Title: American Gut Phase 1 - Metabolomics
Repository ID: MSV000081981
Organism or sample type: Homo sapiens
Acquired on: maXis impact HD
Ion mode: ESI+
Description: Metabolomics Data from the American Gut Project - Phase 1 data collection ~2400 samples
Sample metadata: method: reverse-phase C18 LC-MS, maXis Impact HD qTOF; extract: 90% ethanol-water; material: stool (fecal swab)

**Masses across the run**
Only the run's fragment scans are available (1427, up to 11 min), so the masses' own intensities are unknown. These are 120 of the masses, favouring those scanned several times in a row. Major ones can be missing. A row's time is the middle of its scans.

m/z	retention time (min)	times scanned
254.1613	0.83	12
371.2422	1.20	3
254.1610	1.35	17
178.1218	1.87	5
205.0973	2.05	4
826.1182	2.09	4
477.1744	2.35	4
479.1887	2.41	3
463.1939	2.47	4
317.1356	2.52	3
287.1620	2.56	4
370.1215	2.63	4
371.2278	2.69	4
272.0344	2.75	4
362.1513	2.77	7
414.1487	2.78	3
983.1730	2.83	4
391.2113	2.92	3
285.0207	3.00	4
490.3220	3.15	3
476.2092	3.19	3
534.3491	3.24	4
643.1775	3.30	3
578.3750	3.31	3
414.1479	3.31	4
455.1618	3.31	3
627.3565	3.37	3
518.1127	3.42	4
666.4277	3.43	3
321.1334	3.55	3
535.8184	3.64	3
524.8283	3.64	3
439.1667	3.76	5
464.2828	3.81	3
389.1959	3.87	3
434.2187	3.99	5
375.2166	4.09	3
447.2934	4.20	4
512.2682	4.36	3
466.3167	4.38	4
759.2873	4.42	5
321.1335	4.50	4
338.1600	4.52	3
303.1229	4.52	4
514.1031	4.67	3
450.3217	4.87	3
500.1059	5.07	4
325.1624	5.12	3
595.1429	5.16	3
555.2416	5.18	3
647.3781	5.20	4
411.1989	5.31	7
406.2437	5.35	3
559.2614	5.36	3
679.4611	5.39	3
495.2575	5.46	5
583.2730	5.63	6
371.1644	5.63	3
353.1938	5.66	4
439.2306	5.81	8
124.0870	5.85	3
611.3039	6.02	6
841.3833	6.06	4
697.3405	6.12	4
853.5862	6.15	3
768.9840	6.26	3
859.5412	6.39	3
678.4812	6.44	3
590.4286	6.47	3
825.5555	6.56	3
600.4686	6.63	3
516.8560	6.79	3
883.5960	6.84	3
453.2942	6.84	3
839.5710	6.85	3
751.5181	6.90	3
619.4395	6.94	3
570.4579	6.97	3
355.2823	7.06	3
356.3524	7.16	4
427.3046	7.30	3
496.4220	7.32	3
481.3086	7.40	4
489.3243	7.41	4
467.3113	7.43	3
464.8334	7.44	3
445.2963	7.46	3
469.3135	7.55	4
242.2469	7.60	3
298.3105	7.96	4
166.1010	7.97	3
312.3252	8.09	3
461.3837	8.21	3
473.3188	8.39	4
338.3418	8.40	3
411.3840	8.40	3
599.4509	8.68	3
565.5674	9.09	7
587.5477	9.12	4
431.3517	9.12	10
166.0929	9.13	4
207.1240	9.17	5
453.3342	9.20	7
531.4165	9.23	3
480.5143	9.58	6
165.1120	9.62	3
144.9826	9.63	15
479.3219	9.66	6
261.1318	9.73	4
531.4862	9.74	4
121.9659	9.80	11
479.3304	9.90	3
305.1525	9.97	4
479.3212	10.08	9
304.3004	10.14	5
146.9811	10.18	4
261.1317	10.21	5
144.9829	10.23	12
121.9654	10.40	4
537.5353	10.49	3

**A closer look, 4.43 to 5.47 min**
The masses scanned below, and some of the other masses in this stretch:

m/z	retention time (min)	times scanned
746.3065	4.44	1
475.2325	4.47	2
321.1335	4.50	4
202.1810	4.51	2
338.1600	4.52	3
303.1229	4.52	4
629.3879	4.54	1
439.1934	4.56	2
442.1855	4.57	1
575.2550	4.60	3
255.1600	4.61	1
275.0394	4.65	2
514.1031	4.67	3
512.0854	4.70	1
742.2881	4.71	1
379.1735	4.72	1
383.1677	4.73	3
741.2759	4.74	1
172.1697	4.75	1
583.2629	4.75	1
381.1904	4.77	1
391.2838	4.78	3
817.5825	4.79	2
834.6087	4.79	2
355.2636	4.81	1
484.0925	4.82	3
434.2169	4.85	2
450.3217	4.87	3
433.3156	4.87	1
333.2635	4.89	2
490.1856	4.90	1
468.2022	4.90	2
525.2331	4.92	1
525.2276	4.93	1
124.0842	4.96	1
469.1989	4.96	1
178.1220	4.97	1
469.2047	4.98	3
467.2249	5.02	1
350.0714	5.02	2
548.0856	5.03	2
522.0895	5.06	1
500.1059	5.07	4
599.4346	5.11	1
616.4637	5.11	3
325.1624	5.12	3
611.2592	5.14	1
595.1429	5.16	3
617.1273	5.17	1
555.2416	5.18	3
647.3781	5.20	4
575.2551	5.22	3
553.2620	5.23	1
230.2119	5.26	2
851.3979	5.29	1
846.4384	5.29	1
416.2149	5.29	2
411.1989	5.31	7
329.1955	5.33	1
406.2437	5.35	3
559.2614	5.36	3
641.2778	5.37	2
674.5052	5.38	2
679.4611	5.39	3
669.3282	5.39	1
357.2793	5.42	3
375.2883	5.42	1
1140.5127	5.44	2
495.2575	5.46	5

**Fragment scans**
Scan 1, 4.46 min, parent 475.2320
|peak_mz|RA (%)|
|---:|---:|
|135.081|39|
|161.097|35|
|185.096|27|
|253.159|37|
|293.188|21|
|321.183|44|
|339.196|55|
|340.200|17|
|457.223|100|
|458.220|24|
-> Assigned ions: 457.223 C26H33O7+, 339.196 C22H27O3+. Likely formula C26H34O8 ([M+H]+, ion C26H35O8+). Class: Steroids and steroid derivatives.
Candidates for C26H34O8 [M+H]+, with the chance of each: 15% CC1CC2C(C(OC(=O)CCC(=O)O)CC3(C)C2CCC3(O)C(=O)CO)C2(C)C=CC(=O)C=C12 | 12% CC1CC2C(C(O)CC3(C)C2CCC3(O)C(=O)OCC(=O)CCC(=O)O)C2(C)C=CC(=O)C=C12 | 11% Methylprednisolone hemisuccinate, CC1CC2C(C(O)CC3(C)C2CCC3(O)C(=O)COC(=O)CCC(=O)O)C2(C)C=CC(=O)C=C12 | 10% CC1CC2C(C(O)CC3(C)C2CCC3(OC(=O)CCC(=O)O)C(=O)CO)C2(C)C=CC(=O)C=C12 | 8% CC1=CC(=O)C=C2CCC3C(C(O)CC4(C)C3CCC4(O)C(=O)COC(=O)CCC(=O)O)C12C | 44% other

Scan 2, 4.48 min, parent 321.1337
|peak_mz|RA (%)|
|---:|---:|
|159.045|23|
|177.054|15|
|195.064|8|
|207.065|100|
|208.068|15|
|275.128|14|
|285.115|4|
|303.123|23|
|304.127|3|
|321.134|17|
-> Tentative composition C17H21O6+. Another ion of the same compound would help confirm this.

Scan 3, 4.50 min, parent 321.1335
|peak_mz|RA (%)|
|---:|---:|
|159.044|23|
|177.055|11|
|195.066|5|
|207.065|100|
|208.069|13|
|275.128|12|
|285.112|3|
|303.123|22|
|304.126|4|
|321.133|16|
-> Neutral losses: H2O (water) to 303.123. Putatively mycophenolic acid (C17H20O6, [M+H]+): COc1c(C)c2c(c(O)c1CC=C(C)CCC(=O)O)C(=O)OC2

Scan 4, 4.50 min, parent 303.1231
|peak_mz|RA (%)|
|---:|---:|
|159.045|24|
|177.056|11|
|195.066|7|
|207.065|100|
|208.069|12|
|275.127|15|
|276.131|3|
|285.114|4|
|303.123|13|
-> Appears at about the same time as scan 3, and together they fit one molecule, C17H20O6, as [M+H]+ there and [M+H-H2O]+ here. The ion is then C17H19O5+.

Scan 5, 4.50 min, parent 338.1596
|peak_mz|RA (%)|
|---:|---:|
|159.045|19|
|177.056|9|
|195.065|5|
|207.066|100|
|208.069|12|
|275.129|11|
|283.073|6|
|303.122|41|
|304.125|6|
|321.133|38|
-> Appears at about the same time as scan 3, and the two masses fit one molecule, C17H20O6, as [M+H]+ there and [M+NH4]+ here. [M+NH4]+ of C17H20O6. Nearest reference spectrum mycophenolic acid, COc1c(C)c2c(c(O)c1CC=C(C)CCC(=O)O)C(=O)OC2; the fit is partial, so an isomer is as likely. Compound class: Organoheterocyclic compounds > Isocoumarans.

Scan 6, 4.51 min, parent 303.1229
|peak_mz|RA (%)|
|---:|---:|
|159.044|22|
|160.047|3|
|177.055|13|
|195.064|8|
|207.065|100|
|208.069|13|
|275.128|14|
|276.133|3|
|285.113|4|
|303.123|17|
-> Appears at about the same time as scan 3, and the two masses fit one molecule, C17H20O6, as [M+H]+ there and [M+H-H2O]+ here. So this ion is probably C17H19O5+.

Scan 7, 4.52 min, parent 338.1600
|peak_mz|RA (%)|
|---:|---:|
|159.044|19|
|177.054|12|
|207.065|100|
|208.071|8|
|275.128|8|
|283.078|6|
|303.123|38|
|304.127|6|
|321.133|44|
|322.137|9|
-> Elutes with scan 3, and together they fit one molecule, C17H20O6, as [M+H]+ there and [M+NH4]+ here. Tentative: mycophenolic acid (C17H20O6, [M+NH4]+), c1(C)c2c(c(O)c(CC=C(C)CCC(=O)O)c1OC)C(=O)OC2, or a close isomer.

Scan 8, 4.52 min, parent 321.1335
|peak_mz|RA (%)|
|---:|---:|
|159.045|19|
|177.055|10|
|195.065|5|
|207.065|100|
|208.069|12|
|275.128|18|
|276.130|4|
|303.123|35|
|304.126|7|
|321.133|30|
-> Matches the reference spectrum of mycophenolic acid. Formula C17H20O6, ion [M+H]+, structure COc1c(C)c2c(c(O)c1CC=C(C)CCC(=O)O)C(=O)OC2. (Organoheterocyclic compounds > Isocoumarans)

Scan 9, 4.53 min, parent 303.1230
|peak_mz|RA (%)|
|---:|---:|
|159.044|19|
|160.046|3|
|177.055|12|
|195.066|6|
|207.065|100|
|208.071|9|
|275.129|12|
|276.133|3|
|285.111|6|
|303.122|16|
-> Appears at about the same time as scan 3, and the two masses fit one molecule, C17H20O6, as [M+H]+ there and [M+H-H2O]+ here. That would make the ion C17H19O5+.

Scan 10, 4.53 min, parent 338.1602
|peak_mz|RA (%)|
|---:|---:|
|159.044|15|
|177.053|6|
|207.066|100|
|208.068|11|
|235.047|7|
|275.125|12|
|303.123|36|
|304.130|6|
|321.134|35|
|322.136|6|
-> Comes out with scan 3, and together they fit one molecule, C17H20O6, as [M+H]+ there and [M+NH4]+ here. Neutral losses: H3N (ammonia) to 321.134. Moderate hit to mycophenolic acid, COc1c(C)c2c(c(O)c1CC=C(C)CCC(=O)O)C(=O)OC2; C17H20O6 as [M+NH4]+. The formula is firmer than the structure.

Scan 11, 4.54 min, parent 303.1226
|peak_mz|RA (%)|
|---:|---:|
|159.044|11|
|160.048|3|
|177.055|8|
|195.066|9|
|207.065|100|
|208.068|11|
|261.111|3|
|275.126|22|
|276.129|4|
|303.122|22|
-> Appears at about the same time as scan 3, and together they fit one molecule, C17H20O6, as [M+H]+ there and [M+H-H2O]+ here. Assigned ions: 207.065 C11H11O4+, 159.044 C10H7O2+. Tentatively mycophenolic acid, COc1c(C)c2c(c(O)c1CC=C(C)CCC(=O)O)C(=O)OC2 (C17H20O6, [M+H-H2O]+). Class: Isocoumarans.
Candidates for C17H20O6 [M+H-H2O]+, with the chance of each: 61% mycophenolic acid, COc1c(C)c2c(c(O)c1CC=C(C)CCC(=O)O)C(=O)OC2 | 3% COc1c(C)c2c(c(O)c1CC=C(C)CCC(=O)O)CC(=O)O2 | 36% other

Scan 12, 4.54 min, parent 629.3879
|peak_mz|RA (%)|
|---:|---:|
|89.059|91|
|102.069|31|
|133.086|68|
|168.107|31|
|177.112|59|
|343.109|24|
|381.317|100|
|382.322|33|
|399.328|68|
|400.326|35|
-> Likely formula C33H56O11 ([M+H]+, ion C33H57O11+).

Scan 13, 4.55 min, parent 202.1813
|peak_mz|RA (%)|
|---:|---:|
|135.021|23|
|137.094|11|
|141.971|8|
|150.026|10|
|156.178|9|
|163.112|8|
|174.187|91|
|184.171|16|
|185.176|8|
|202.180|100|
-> Ion formula C11H24NO2+; adduct and structure open. A better scan would help confirm this.

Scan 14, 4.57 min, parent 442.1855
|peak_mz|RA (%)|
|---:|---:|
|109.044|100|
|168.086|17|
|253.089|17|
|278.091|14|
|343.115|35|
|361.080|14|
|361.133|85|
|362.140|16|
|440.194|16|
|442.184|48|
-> Tentative composition C22H29NNaO7+. Another ion of the same compound would help confirm this. Some main peaks are unassigned, so the spectrum may be mixed.

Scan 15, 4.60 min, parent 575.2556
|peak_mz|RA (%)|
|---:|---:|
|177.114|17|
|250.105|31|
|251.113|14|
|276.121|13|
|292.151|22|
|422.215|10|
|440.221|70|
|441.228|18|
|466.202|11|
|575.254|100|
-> [M+H]+ of C33H35FN2O6: para-Hydroxyatorvastatin, CC(C)c1c(C(=O)Nc2ccc(O)cc2)c(-c2ccccc2)c(-c2ccc(F)cc2)n1CCC(O)CC(O)CC(=O)O, or an isomer much like it.
Candidates for C33H35FN2O6 [M+H]+, with the chance of each: 43% para-Hydroxyatorvastatin, CC(C)c1c(C(=O)Nc2ccc(O)cc2)c(-c2ccccc2)c(-c2ccc(F)cc2)n1CCC(O)CC(O)CC(=O)O | 12% ortho-Hydroxyatorvastatin, CC(C)c1c(C(=O)Nc2ccccc2O)c(-c2ccccc2)c(-c2ccc(F)cc2)n1CCC(O)CC(O)CC(=O)O | 45% other

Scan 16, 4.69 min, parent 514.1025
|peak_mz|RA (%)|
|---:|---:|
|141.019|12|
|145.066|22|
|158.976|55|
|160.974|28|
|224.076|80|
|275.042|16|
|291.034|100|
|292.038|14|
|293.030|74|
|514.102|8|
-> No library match. Formula: undetermined. Fragments with one fitting formula: 141.019 C6H5O4+.

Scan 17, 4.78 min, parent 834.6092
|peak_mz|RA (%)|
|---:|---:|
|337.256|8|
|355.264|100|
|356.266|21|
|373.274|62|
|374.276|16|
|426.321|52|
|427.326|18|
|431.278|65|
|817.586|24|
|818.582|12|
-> Ion formula C48H84NO10+; adduct and structure open. Class: Steroids and steroid derivatives.

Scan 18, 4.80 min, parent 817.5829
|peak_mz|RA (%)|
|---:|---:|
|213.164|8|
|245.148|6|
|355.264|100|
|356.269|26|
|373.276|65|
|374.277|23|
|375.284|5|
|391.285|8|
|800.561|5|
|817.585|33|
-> Ion formula C48H81O10+; adduct and structure open.

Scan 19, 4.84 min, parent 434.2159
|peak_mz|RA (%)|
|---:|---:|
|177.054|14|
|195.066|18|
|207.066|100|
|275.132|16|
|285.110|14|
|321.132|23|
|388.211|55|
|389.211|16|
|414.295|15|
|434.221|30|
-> Likely formula C23H31NO7 ([M+H]+, ion C23H32NO7+).
Candidates for C23H31NO7 [M+H]+, with the chance of each: 21% CCC(C)C(NC(=O)CCC(C)=CCc1c(O)c2c(c(C)c1OC)COC2=O)C(=O)O | 20% COC(=O)C(NC(=O)CCC(C)=CCc1c(O)c2c(c(C)c1OC)COC2=O)C(C)C | 8% mycophenolate mofetil, COc1c(C)c2c(c(O)c1CC=C(C)CCC(=O)OCCN1CCOCC1)C(=O)OC2 | 4% COc1c(C)c2c(c(O)c1CC=C(C)CCC(=O)NC(CC(C)C)C(=O)O)C(=O)OC2 | 47% other

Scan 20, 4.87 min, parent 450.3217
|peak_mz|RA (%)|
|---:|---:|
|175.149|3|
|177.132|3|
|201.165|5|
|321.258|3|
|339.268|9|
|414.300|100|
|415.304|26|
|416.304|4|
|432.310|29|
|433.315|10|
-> Fragment formulas: 432.310 C26H42NO4+, 414.300 C26H40NO3+, 339.268 C24H35O+, 201.165 C15H21+. [M+H]+ of Glycoursodeoxycholic acid (C26H43NO5); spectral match. CC(CCC(=O)NCC(=O)O)C1CCC2C3C(O)CC4CC(O)CCC4(C)C3CCC12C Could also be Glycohyodeoxycholic acid (CC(CCC(=O)NCC(=O)O)C1CCC2C3CC(O)C4CC(O)CCC4(C)C3CCC12C).

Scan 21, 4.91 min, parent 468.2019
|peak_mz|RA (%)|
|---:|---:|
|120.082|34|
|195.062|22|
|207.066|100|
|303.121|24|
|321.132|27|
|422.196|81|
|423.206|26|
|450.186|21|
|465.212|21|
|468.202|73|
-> Assigned ions: 422.196 C25H28NO5+, 321.132 C17H21O6+, 207.066 C11H11O4+. Likely formula C26H29NO7 ([M+H]+, ion C26H30NO7+).
Candidates for C26H29NO7 [M+H]+, with the chance of each: 38% COc1c(C)c2c(c(O)c1CC=C(C)CCC(=O)NC(Cc1ccccc1)C(=O)O)C(=O)OC2 | 4% COc1c(CC=C(C)CCC(=O)NC(Cc2ccccc2)C(=O)O)c(O)c(C)c2c1C(=O)OC2 (in silico) | 58% other

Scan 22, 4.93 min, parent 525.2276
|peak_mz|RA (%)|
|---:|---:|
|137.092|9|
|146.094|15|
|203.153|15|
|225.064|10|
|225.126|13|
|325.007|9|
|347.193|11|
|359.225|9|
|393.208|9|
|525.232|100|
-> Tentative composition C24H38NaO11+. A better scan would help confirm this.

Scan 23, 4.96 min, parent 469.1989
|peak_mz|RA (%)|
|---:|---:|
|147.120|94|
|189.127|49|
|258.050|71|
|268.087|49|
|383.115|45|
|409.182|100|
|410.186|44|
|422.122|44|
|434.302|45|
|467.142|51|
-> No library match. Formula: undetermined.

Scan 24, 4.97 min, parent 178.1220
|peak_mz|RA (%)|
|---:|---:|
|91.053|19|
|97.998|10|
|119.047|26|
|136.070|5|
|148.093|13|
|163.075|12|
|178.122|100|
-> Tentative composition C11H16NO+.

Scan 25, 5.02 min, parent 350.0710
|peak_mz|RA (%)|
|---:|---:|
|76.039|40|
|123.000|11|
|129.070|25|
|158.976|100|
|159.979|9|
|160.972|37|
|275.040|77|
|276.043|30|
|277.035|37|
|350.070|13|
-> Likely formula C18H17Cl2NO2 ([M+H]+, ion C18H18Cl2NO2+).
Candidates for C18H17Cl2NO2 [M+H]+, with the chance of each: 15% COC(=O)NC1CCC(c2ccc(Cl)c(Cl)c2)c2ccccc21 | 7% CN(C(=O)O)C1CCC(c2ccc(Cl)c(Cl)c2)c2ccccc21 (in silico) | 78% other

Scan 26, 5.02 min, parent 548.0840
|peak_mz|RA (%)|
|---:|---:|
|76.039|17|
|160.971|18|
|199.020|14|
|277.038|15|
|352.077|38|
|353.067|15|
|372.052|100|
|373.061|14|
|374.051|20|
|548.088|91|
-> Tentative composition C24H25Cl2NNaO8+. Another ion of the same compound would help confirm this.

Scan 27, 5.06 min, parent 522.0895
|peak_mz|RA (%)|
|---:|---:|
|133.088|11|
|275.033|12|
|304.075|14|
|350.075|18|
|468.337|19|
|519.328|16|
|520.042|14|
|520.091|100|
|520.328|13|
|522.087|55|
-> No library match. Formula: undetermined.

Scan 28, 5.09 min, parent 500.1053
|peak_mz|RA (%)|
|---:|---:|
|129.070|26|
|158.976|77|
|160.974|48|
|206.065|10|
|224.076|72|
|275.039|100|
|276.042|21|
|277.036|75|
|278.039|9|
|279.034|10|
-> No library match. Formula: undetermined. Fragments with one fitting formula: 129.070 C10H9+.

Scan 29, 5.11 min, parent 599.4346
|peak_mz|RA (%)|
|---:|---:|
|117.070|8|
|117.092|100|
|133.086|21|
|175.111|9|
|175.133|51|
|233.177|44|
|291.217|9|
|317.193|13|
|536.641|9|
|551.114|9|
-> Tentative composition C30H63O11+.

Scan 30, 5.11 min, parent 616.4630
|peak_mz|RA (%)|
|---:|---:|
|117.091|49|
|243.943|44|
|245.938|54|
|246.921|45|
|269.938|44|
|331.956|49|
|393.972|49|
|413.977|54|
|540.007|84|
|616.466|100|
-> Tentative composition C30H66NO11+. A better scan would help confirm this. Some main peaks are unassigned, so the spectrum may be mixed.

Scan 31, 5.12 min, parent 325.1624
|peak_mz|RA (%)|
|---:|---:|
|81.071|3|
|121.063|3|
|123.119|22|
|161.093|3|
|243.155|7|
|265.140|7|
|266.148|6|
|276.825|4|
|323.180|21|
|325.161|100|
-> Tentative composition C15H26NaO6+. A better scan would help confirm this.

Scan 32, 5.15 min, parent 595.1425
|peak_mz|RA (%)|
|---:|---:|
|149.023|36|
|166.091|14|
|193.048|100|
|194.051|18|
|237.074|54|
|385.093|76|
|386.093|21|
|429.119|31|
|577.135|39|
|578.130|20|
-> Ion formula C30H27O13+; adduct and structure open. A better scan would help confirm this.

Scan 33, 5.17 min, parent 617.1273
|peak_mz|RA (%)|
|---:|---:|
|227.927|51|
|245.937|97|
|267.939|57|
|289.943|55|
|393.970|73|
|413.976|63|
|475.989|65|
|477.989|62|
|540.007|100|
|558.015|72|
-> Ion formula C30H26NaO13+; adduct and structure open. Another ion of the same compound would help confirm this. Some main peaks are unassigned, so the spectrum may be mixed.

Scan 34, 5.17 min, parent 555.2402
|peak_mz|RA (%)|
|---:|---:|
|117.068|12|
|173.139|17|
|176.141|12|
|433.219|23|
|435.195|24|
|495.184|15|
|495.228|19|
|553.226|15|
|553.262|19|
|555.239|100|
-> Tentative composition C25H40NaO12+. A better scan would help confirm this.

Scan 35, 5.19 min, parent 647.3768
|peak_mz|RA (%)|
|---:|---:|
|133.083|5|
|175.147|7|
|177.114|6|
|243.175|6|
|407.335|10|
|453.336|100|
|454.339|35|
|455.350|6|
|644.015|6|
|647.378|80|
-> Tentatively CC1(C(=O)O)CCC2(C)CCC3(C)C(=CC(=O)C4C5(C)CCC(OC6OC(C(=O)O)C(O)C(O)C6O)C(C)(C)C5CCC43C)C2C1 or a related isomer (C36H54O10, [M+H]+). A better scan would help confirm this.
Candidates for C36H54O10 [M+H]+, with the chance of each: 13% CC1(C(=O)O)CCC2(C)CCC3(C)C(=CC(=O)C4C5(C)CCC(OC6OC(C(=O)O)C(O)C(O)C6O)C(C)(C)C5CCC43C)C2C1 | 87% other

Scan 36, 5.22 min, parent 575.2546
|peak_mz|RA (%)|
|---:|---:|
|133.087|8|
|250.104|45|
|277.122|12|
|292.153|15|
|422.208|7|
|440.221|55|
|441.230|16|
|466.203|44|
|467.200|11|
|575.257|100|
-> Peaks explained: 441.230 C26H33O6+, 440.221 C29H30NO3+, 250.104 C17H13FN+. [M+H]+ of C33H35FN2O6; probably para-Hydroxyatorvastatin, CC(C)c1c(C(=O)Nc2ccc(O)cc2)c(-c2ccccc2)c(-c2ccc(F)cc2)n1CCC(O)CC(O)CC(=O)O or a near isomer. Class: Pyrroles.
Candidates for C33H35FN2O6 [M+H]+, with the chance of each: 38% para-Hydroxyatorvastatin, CC(C)c1c(C(=O)Nc2ccc(O)cc2)c(-c2ccccc2)c(-c2ccc(F)cc2)n1CCC(O)CC(O)CC(=O)O | 12% ortho-Hydroxyatorvastatin, CC(C)c1c(C(=O)Nc2ccccc2O)c(-c2ccccc2)c(-c2ccc(F)cc2)n1CCC(O)CC(O)CC(=O)O | 50% other

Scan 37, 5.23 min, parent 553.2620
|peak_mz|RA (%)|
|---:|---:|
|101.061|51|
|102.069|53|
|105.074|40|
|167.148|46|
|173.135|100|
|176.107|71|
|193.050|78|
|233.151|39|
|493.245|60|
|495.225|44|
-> Ion formula C26H42NaO11+; adduct and structure open. A better scan would help confirm this.

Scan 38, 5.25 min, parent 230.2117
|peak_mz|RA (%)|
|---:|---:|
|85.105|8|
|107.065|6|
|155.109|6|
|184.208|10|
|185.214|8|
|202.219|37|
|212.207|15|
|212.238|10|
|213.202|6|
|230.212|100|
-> Ion formula C13H28NO2+; adduct and structure open. A better scan would help confirm this.

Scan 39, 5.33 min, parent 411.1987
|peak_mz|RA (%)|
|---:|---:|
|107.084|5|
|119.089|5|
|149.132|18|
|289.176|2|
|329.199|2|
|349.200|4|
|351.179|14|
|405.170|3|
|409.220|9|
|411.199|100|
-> Tentative composition C19H32NaO8+.

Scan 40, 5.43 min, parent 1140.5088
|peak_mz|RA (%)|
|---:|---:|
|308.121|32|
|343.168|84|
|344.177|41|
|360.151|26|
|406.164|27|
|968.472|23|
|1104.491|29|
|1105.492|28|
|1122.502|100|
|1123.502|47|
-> Assigned ions: 1122.502 C58H72N7O16+, 1104.491 C58H70N7O15+, 308.121 C9H18N5O7+. [M+H]+ of C58H73N7O17: Anidulafungin, CCCCCOc1ccc(-c2ccc(-c3ccc(C(=O)NC4CC(O)C(O)NC(=O)C5C(O)C(C)CN5C(=O)C(C(C)O)NC(=O)C(C(O)C(O)c5ccc(O)cc5)NC(=O)C5CC(O)CN5C(=O)C(C(C)O)NC4=O)cc3)cc2)cc1, or an isomer much like it.

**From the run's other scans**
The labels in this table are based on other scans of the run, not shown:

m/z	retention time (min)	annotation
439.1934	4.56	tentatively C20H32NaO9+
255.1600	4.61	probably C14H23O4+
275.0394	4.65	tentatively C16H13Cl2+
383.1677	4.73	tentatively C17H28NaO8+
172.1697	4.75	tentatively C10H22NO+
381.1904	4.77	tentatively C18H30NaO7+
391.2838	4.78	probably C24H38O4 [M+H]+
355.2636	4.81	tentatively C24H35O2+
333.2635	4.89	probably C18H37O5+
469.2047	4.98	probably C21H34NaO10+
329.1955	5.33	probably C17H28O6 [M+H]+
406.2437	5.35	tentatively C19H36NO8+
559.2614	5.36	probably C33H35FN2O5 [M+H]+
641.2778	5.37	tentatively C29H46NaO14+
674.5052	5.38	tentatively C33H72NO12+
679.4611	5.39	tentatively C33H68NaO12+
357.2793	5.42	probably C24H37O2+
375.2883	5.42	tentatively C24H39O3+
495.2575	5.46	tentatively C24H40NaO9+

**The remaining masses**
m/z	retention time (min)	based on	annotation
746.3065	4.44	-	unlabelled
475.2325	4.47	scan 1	probably C26H34O8 [M+H]+
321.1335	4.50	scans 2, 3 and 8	putatively mycophenolic acid, C17H20O6 [M+H]+
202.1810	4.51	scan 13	probably C11H24NO2+
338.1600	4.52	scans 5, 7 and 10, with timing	probably [M+NH4]+ of the molecule that gives 321.1335 (putatively mycophenolic acid)
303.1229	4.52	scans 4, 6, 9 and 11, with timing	probably [M+H-H2O]+ of the molecule that gives 321.1335 (putatively mycophenolic acid)
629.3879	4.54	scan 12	probably C33H56O11 [M+H]+
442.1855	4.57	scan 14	tentatively C22H29NNaO7+ (the spectrum may be mixed)
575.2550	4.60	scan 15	para-Hydroxyatorvastatin or an isomer, C33H35FN2O6 [M+H]+
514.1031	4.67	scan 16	unlabelled
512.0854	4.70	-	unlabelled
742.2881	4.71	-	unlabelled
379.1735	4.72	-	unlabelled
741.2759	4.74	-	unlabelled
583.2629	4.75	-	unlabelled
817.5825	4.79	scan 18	C48H81O10+
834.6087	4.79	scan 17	C48H84NO10+
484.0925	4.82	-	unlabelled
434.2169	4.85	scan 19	probably C23H31NO7 [M+H]+
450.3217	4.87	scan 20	putatively Glycoursodeoxycholic acid or an isomer, C26H43NO5 [M+H]+
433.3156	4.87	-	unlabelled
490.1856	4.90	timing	probably [M+Na]+ of the molecule that gives 468.2022 (C26H29NO7)
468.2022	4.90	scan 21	probably C26H29NO7 [M+H]+
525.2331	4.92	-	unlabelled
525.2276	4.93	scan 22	tentatively C24H38NaO11+
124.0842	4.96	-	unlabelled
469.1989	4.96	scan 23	unlabelled
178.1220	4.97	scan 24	tentatively C11H16NO+
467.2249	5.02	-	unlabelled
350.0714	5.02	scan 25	probably C18H17Cl2NO2 [M+H]+
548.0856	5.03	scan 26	tentatively C24H25Cl2NNaO8+
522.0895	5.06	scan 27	unlabelled
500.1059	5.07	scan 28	unlabelled
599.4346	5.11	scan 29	tentatively C30H63O11+
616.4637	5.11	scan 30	tentatively C30H66NO11+ (the spectrum may be mixed)
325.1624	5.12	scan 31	tentatively C15H26NaO6+
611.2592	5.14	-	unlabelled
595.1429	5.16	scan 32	probably C30H27O13+
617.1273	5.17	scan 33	probably C30H26NaO13+ (the spectrum may be mixed)
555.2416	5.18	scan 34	tentatively C25H40NaO12+
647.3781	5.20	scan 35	tentatively CC1(C(=O)O)CCC2(C)CCC3(C)C(=CC(=O)C4C5(C)CCC(OC6OC(C(=O)O)C(O)C(O)C6O)C(C)(C)C5CCC43C)C2C1 or an isomer, C36H54O10 [M+H]+
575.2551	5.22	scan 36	likely para-Hydroxyatorvastatin or an isomer, C33H35FN2O6 [M+H]+
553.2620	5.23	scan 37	probably C26H42NaO11+
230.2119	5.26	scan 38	probably C13H28NO2+
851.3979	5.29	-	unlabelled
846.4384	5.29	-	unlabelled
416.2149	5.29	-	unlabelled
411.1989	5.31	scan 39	tentatively C19H32NaO8+
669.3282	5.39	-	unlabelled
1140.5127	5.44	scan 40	Anidulafungin or an isomer, C58H73N7O17 [M+H]+

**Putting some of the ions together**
- At 4.50 min, 3 masses probably come from one molecule, putatively mycophenolic acid (C17H20O6): 321.1335 [M+H]+, 338.1600 [M+NH4]+ and 303.1229 [M+H-H2O]+.
- At 4.90 min, 2 masses probably come from one molecule, C26H29NO7: 468.2022 [M+H]+ and 490.1856 [M+Na]+.